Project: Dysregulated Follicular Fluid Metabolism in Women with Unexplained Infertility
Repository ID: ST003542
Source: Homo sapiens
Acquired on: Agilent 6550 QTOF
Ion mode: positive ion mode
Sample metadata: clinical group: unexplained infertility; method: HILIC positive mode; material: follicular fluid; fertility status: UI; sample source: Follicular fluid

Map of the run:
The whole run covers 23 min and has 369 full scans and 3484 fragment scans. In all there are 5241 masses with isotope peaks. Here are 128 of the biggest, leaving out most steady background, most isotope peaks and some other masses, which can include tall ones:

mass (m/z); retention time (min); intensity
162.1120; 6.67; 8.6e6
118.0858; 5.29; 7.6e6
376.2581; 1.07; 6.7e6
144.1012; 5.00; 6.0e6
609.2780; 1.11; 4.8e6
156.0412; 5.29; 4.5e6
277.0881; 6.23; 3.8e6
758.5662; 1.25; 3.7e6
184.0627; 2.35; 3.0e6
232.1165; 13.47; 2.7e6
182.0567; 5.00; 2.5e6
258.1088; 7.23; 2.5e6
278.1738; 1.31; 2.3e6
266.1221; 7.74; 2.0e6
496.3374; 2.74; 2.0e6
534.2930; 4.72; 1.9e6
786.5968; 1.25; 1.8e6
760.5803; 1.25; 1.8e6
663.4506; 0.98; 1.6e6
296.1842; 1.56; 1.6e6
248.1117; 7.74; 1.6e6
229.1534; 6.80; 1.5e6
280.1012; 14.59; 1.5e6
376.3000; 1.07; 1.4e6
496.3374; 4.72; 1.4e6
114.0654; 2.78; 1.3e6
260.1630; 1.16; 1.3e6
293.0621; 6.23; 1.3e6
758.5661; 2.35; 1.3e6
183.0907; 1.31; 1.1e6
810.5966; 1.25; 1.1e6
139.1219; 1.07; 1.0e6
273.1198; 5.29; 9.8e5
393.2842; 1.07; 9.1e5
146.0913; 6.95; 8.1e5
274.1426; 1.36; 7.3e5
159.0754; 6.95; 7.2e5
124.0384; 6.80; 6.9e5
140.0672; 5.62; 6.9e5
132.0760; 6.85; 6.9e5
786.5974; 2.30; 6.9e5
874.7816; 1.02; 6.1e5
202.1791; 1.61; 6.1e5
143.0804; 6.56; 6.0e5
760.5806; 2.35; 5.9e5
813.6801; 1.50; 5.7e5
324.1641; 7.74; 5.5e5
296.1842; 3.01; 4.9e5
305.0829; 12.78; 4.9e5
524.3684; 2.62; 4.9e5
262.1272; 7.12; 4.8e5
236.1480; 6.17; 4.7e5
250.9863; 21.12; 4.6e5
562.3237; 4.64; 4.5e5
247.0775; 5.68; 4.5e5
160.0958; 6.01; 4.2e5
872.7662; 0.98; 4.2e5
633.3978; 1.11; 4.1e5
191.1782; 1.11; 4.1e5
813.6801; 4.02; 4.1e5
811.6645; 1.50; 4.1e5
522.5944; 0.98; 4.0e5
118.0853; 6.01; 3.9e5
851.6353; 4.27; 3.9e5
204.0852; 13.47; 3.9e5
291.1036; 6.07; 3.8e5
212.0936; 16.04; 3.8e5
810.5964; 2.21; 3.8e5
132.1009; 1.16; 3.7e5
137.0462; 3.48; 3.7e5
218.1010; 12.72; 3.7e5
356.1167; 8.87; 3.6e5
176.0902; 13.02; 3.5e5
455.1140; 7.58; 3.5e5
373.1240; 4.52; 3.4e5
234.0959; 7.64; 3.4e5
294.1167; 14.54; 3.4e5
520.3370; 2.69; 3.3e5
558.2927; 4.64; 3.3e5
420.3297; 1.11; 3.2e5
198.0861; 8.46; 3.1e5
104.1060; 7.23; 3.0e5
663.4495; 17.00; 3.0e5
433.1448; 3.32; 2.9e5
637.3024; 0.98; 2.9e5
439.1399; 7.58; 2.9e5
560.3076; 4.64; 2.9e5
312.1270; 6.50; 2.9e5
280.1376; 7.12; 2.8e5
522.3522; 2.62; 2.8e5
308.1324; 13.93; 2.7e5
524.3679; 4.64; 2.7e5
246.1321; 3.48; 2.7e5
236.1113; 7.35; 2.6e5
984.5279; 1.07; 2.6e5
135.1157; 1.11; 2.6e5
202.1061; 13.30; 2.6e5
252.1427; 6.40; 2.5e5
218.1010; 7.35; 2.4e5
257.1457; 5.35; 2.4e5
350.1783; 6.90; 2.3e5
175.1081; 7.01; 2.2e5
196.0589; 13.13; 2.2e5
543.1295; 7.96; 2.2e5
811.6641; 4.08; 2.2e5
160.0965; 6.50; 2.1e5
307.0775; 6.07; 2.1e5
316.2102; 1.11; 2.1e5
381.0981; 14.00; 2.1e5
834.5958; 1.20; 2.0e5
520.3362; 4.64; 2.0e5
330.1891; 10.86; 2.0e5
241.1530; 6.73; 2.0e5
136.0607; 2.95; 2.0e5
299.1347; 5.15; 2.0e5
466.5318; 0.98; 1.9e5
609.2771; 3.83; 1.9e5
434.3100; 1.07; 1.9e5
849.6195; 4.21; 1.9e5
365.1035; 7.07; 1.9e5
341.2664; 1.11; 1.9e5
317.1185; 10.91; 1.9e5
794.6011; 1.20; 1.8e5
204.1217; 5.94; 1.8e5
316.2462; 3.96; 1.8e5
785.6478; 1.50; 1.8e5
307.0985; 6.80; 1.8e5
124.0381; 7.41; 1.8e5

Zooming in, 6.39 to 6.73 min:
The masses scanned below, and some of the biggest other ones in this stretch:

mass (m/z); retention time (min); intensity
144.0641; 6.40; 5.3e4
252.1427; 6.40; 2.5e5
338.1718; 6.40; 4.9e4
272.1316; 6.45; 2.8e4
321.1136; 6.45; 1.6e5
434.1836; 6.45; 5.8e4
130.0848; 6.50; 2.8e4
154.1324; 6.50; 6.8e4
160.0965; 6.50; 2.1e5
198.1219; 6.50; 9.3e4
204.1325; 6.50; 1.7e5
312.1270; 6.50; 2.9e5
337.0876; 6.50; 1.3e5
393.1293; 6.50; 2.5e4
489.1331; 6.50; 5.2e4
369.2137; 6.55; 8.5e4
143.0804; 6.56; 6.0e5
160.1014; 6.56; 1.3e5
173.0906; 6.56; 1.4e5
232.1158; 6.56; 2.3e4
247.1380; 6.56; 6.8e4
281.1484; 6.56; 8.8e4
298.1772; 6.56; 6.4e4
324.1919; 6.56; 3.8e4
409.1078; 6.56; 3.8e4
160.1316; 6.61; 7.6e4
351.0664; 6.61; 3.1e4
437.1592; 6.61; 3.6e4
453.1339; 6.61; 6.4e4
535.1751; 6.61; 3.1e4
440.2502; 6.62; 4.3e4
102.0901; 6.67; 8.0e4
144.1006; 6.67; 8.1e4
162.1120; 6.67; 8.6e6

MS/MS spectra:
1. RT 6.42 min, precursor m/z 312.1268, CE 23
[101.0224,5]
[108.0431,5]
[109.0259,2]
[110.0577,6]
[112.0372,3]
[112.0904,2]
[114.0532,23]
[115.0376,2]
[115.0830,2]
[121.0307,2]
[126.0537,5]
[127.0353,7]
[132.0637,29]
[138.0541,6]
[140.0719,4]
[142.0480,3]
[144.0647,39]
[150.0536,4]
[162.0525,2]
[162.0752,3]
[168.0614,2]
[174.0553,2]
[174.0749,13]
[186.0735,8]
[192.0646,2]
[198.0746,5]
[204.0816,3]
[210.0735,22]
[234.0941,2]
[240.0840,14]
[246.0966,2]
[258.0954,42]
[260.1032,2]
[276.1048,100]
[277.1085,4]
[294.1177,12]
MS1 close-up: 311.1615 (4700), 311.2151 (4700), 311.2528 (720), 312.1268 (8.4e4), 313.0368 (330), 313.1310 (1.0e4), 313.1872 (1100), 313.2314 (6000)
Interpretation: C11H22NO9+; most likely C11H21NO9 as [M+H]+. No structure assigned. Confidence 0.95.
Fragment ions:
  101.0224: C4H5O3+
  108.0431: C6H6NO+
  114.0532: C5H8NO2+ loss of C6H14O7
  126.0537: C6H8NO2+
  132.0637: C5H10NO3+ loss of C6H12O6
  138.0541: C7H8NO2+
  144.0647: C6H10NO3+ loss of C5H12O6
  174.0749: C7H12NO4+ loss of C4H10O5
  186.0735: C8H12NO4+
  198.0746: C9H12NO4+
  210.0735: C10H12NO4+
  240.0840: C11H14NO5+
  258.0954: C11H16NO6+ loss of 3 H2O
  276.1048: C11H18NO7+ loss of 2 H2O

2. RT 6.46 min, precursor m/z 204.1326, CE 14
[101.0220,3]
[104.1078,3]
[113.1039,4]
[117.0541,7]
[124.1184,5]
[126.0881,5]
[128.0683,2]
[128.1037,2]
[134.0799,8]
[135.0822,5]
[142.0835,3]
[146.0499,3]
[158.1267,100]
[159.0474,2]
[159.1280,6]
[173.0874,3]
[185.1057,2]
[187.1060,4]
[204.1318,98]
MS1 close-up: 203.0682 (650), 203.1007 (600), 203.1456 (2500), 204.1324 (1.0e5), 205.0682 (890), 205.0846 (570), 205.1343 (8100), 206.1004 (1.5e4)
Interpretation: Tentative composition C8H18N3O3+. The call may need more than this one scan. Confidence 0.82.
Ranked candidates for C8H17N3O3 [M+H]+:
  CN=C(NC)NCCCC(O)C(=O)O (in silico): 0.10
  something else: 0.90
Fragment ions:
  117.0541: C5H9O3+ loss of C3H9N3
  134.0799: C5H12NO3+ loss of C3H6N2
  158.1267: C7H16N3O+ loss of CH2O2
  204.1318: precursor

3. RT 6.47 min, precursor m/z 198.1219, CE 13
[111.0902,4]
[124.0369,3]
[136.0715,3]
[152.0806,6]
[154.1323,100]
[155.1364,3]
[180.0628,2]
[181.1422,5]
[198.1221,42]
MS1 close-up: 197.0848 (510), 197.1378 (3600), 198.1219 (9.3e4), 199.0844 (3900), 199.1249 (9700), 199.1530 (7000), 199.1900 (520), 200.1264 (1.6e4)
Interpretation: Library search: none. Tentative formulas, best first: C9H16N3O2+, score 0.13. Losses from the precursor: CO2 to 154.1323. By mass alone: 154.1323 C8H16N3+, 152.0806 C7H10N3O+.

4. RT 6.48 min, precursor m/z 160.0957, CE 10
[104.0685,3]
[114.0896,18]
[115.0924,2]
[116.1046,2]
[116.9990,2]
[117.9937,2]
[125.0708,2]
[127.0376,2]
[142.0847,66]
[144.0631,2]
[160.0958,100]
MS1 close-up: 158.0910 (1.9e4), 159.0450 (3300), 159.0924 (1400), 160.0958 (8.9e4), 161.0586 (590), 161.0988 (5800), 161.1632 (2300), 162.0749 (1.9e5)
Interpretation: C7H14NO3+; most likely C7H13NO3 as [M+H]+. No structure assigned. Confidence 0.86.
Fragment ions:
  114.0896: C6H12NO+ loss of CH2O2
  142.0847: C7H12NO2+ loss of H2O
  160.0958: precursor

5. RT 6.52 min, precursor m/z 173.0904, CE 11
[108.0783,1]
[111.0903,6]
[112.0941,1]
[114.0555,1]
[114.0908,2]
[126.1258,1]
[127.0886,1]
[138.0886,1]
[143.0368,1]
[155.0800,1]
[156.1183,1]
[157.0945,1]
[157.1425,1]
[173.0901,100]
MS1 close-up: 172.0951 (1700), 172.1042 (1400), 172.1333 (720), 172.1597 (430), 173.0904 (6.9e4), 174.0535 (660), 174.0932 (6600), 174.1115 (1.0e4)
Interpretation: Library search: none. No formula scored well. By mass alone: 155.0800 C7H11N2O2+, 111.0903 C6H11N2+.

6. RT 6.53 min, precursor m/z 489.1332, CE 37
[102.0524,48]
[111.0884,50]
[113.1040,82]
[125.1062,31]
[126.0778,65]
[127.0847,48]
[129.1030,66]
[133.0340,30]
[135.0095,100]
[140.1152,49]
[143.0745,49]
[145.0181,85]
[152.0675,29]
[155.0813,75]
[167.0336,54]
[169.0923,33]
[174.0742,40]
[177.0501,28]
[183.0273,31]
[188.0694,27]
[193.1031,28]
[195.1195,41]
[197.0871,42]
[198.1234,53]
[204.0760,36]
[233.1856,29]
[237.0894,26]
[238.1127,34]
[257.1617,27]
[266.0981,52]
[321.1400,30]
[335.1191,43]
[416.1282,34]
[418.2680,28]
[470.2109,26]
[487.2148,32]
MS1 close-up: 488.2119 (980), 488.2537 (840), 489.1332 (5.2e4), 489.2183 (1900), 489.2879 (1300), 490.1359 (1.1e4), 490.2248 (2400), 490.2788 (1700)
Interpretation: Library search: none. No formula scored well. By mass alone: 174.0742 C7H12NO4+, 125.1062 C7H13N2+.

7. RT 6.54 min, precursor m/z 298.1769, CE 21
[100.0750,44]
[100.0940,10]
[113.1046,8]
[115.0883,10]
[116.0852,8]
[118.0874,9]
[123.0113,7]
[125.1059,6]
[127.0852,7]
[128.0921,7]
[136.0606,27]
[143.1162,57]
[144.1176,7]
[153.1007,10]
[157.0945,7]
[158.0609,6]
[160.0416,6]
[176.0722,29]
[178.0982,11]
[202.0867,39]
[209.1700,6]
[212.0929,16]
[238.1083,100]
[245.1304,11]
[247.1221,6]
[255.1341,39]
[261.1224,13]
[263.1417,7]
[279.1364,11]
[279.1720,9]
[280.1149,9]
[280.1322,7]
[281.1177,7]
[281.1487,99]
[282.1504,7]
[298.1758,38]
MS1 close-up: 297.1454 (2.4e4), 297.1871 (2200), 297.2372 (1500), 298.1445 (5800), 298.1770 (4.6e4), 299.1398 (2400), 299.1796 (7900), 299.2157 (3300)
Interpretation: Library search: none. No formula scored well. Losses from the precursor: NH3 to 281.1487. By mass alone: 136.0606 C5H6N5+, 125.1059 C7H13N2+, 100.0750 C5H10NO+. Commonly read as 136.0606 (protonated adenine), though other structures fit.

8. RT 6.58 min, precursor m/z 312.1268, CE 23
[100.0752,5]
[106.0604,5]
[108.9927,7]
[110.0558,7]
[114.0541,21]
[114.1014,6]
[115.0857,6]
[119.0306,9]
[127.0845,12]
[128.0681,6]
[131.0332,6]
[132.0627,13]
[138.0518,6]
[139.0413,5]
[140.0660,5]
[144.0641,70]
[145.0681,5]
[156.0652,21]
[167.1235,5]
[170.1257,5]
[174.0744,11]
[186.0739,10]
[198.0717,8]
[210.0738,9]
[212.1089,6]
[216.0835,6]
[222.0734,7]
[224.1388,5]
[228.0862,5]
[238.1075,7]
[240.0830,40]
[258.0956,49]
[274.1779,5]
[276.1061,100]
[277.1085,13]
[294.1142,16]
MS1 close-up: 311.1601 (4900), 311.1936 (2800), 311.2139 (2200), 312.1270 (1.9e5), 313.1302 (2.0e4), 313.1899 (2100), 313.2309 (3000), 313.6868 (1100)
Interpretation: C11H22NO9+; most likely C11H21NO9 as [M+H]+. No structure assigned.

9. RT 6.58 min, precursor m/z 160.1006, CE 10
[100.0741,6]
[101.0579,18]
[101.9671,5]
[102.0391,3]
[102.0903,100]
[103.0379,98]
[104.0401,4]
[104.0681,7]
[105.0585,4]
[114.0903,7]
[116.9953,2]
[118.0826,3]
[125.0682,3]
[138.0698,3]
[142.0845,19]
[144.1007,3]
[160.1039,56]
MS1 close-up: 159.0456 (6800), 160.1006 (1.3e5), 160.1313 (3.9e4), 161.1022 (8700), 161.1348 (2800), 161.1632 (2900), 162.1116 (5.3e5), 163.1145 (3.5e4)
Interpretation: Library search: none. No formula scored well.

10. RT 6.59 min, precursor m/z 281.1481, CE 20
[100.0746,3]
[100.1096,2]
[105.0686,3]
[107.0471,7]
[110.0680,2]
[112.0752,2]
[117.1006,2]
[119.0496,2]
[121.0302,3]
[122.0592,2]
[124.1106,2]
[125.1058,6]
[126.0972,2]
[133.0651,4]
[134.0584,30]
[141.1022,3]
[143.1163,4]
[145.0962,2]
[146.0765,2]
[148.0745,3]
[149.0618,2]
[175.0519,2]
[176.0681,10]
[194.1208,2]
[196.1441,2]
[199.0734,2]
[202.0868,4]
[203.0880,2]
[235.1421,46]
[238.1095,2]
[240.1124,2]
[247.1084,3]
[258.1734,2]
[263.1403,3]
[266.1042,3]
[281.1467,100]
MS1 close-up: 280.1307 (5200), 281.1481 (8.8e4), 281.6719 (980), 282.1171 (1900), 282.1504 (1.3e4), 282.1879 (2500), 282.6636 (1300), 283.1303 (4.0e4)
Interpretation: Tentative composition C14H21N2O4+. Confidence 0.90.
Ranked candidates for C14H20N2O4 [M+H]+:
  CCC(C)C(N=Cc1c(CO)cnc(C)c1O)C(=O)O: 0.16
  Val-Tyr, CC(C)C(N)C(=O)NC(Cc1ccc(O)cc1)C(=O)O: 0.03
  something else: 0.81
Fragment ions:
  100.0746: C5H10NO+ loss of C9H11NO3
  105.0686: C8H9+ loss of C6H12N2O4
  107.0471: C7H7O+ loss of C7H14N2O3
  112.0752: C6H10NO+ loss of C8H11NO3
  117.1006: C5H13N2O+ loss of C9H8O3
  124.1106: C8H14N+ loss of C6H7NO4
  125.1058: C7H13N2+ loss of C7H8O4
  134.0584: C8H8NO+ loss of C6H13NO3
  143.1163: C7H15N2O+ loss of C7H6O3
  145.0962: C6H13N2O2+ loss of C8H8O2
  148.0745: C9H10NO+ loss of C5H11NO3
  176.0681: C10H10NO2+ loss of C4H11NO2
  199.0734: C13H11O2+
  235.1421: C13H19N2O2+ loss of CH2O2
  281.1467: precursor

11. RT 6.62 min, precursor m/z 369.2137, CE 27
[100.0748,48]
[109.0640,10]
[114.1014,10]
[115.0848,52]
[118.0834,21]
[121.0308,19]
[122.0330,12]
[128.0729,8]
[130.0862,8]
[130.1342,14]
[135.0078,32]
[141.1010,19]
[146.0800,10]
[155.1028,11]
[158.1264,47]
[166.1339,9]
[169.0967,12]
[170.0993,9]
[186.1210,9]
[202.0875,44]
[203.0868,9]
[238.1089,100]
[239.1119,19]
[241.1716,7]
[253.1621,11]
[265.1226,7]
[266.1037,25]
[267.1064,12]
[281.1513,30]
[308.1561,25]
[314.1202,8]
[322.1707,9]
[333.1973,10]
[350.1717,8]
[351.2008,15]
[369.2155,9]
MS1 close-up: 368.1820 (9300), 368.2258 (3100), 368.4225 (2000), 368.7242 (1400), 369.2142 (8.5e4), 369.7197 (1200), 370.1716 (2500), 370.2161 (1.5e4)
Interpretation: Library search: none. No formula scored well. By mass alone: 146.0800 C6H12NO3+, 141.1010 C7H13N2O+, 114.1014 C5H12N3+, 109.0640 C7H9O+, 100.0748 C5H10NO+.

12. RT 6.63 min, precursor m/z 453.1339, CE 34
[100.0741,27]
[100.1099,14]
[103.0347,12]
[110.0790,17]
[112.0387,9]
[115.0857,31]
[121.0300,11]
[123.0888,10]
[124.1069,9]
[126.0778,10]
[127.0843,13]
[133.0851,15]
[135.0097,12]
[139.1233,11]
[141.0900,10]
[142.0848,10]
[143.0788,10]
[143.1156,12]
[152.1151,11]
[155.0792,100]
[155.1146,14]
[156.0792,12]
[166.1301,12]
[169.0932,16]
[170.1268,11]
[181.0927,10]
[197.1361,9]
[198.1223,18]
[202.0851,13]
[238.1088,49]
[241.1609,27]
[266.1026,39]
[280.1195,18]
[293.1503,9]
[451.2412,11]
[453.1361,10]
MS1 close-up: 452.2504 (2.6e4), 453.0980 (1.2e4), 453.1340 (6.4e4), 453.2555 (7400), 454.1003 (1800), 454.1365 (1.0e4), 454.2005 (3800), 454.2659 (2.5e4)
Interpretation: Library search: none. No formula scored well. By mass alone: 170.1268 C8H16N3O+, 156.0792 C11H10N+, 142.0848 C7H12NO2+, 141.0900 C8H13O2+, 115.0857 C5H11N2O+.

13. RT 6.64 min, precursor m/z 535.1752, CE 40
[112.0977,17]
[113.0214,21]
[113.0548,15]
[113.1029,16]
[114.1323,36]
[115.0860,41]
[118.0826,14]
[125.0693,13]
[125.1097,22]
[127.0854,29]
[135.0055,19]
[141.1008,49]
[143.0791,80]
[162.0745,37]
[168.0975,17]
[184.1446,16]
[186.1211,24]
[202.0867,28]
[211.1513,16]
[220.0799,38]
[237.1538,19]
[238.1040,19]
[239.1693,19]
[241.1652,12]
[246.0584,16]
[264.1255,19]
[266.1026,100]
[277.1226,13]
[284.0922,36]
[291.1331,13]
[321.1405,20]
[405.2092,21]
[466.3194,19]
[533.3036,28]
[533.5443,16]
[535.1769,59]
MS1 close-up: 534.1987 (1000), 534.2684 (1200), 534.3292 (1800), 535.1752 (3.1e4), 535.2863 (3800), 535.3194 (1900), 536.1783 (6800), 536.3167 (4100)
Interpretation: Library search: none. No formula scored well. By mass alone: 162.0745 C6H12NO4+, 141.1008 C7H13N2O+, 127.0854 C6H11N2O+, 125.0693 C6H9N2O+.

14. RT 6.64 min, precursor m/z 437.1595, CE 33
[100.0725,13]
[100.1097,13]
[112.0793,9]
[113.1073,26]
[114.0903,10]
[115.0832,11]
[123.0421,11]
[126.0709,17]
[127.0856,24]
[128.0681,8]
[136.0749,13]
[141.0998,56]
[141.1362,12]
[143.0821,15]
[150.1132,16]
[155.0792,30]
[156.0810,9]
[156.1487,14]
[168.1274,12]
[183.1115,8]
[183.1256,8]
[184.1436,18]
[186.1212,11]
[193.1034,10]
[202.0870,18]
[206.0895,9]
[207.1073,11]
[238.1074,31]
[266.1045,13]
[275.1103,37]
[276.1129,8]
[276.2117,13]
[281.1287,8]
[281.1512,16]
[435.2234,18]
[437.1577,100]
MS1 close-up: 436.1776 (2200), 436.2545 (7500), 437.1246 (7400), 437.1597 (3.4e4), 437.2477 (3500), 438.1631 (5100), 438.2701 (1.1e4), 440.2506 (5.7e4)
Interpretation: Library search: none. No formula scored well. By mass alone: 127.0856 C6H11N2O+, 114.0903 C6H12NO+.

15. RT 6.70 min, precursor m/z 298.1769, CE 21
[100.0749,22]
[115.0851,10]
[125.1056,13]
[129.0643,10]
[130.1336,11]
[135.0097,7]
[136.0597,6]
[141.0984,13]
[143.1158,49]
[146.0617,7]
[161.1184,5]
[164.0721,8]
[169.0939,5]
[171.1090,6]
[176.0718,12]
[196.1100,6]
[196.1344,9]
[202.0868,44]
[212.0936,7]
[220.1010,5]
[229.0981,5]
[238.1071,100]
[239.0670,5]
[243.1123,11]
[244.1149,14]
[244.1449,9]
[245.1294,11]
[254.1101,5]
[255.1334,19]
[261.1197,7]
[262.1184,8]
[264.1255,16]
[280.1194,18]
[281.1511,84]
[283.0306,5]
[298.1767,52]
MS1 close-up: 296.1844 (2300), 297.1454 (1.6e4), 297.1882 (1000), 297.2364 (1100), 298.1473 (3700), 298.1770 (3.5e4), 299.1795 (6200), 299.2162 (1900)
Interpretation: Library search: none. No formula scored well. By mass alone: 125.1056 C7H13N2+, 100.0749 C5H10NO+.

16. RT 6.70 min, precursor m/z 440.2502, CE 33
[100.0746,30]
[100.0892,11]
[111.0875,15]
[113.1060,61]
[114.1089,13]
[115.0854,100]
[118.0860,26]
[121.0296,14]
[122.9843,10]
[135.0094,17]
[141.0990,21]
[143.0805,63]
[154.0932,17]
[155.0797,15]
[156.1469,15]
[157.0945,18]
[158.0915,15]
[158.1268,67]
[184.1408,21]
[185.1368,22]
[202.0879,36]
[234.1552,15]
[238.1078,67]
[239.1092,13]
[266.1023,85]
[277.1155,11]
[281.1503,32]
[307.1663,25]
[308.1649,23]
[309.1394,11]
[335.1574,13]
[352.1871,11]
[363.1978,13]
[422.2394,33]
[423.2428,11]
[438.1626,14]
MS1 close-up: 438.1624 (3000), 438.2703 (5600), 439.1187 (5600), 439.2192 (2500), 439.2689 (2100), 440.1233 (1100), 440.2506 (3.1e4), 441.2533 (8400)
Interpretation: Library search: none. No formula scored well. Losses from the precursor: H2O to 422.2394. By mass alone: 158.1268 C7H16N3O+, 155.0797 C7H11N2O2+, 143.0805 C6H11N2O2+, 115.0854 C5H11N2O+, 113.1060 C6H13N2+, 100.0746 C5H10NO+.

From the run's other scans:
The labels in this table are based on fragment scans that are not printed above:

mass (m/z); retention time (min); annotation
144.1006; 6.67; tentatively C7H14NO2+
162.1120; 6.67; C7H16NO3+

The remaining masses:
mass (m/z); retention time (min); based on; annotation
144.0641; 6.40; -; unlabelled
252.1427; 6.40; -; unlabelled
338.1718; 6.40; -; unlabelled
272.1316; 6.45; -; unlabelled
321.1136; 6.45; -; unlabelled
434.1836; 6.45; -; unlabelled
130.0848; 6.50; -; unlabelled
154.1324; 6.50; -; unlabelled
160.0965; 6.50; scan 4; probably C7H13NO3 [M+H]+
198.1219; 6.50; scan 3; unlabelled
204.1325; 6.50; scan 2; tentatively C8H18N3O3+
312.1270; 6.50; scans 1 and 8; probably C11H21NO9 [M+H]+
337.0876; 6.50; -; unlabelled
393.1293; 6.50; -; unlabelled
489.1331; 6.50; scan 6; unlabelled
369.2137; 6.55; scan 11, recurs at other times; unlabelled (perhaps background, or a peak's tail)
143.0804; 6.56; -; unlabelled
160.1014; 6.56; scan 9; unlabelled
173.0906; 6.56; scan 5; unlabelled
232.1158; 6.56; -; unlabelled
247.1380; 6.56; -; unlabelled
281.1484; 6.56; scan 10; tentatively C14H21N2O4+
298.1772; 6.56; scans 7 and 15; unlabelled
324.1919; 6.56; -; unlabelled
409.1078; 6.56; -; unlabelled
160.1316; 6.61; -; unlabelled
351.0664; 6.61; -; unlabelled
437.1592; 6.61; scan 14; unlabelled
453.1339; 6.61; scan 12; unlabelled
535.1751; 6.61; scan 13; unlabelled
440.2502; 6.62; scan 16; unlabelled
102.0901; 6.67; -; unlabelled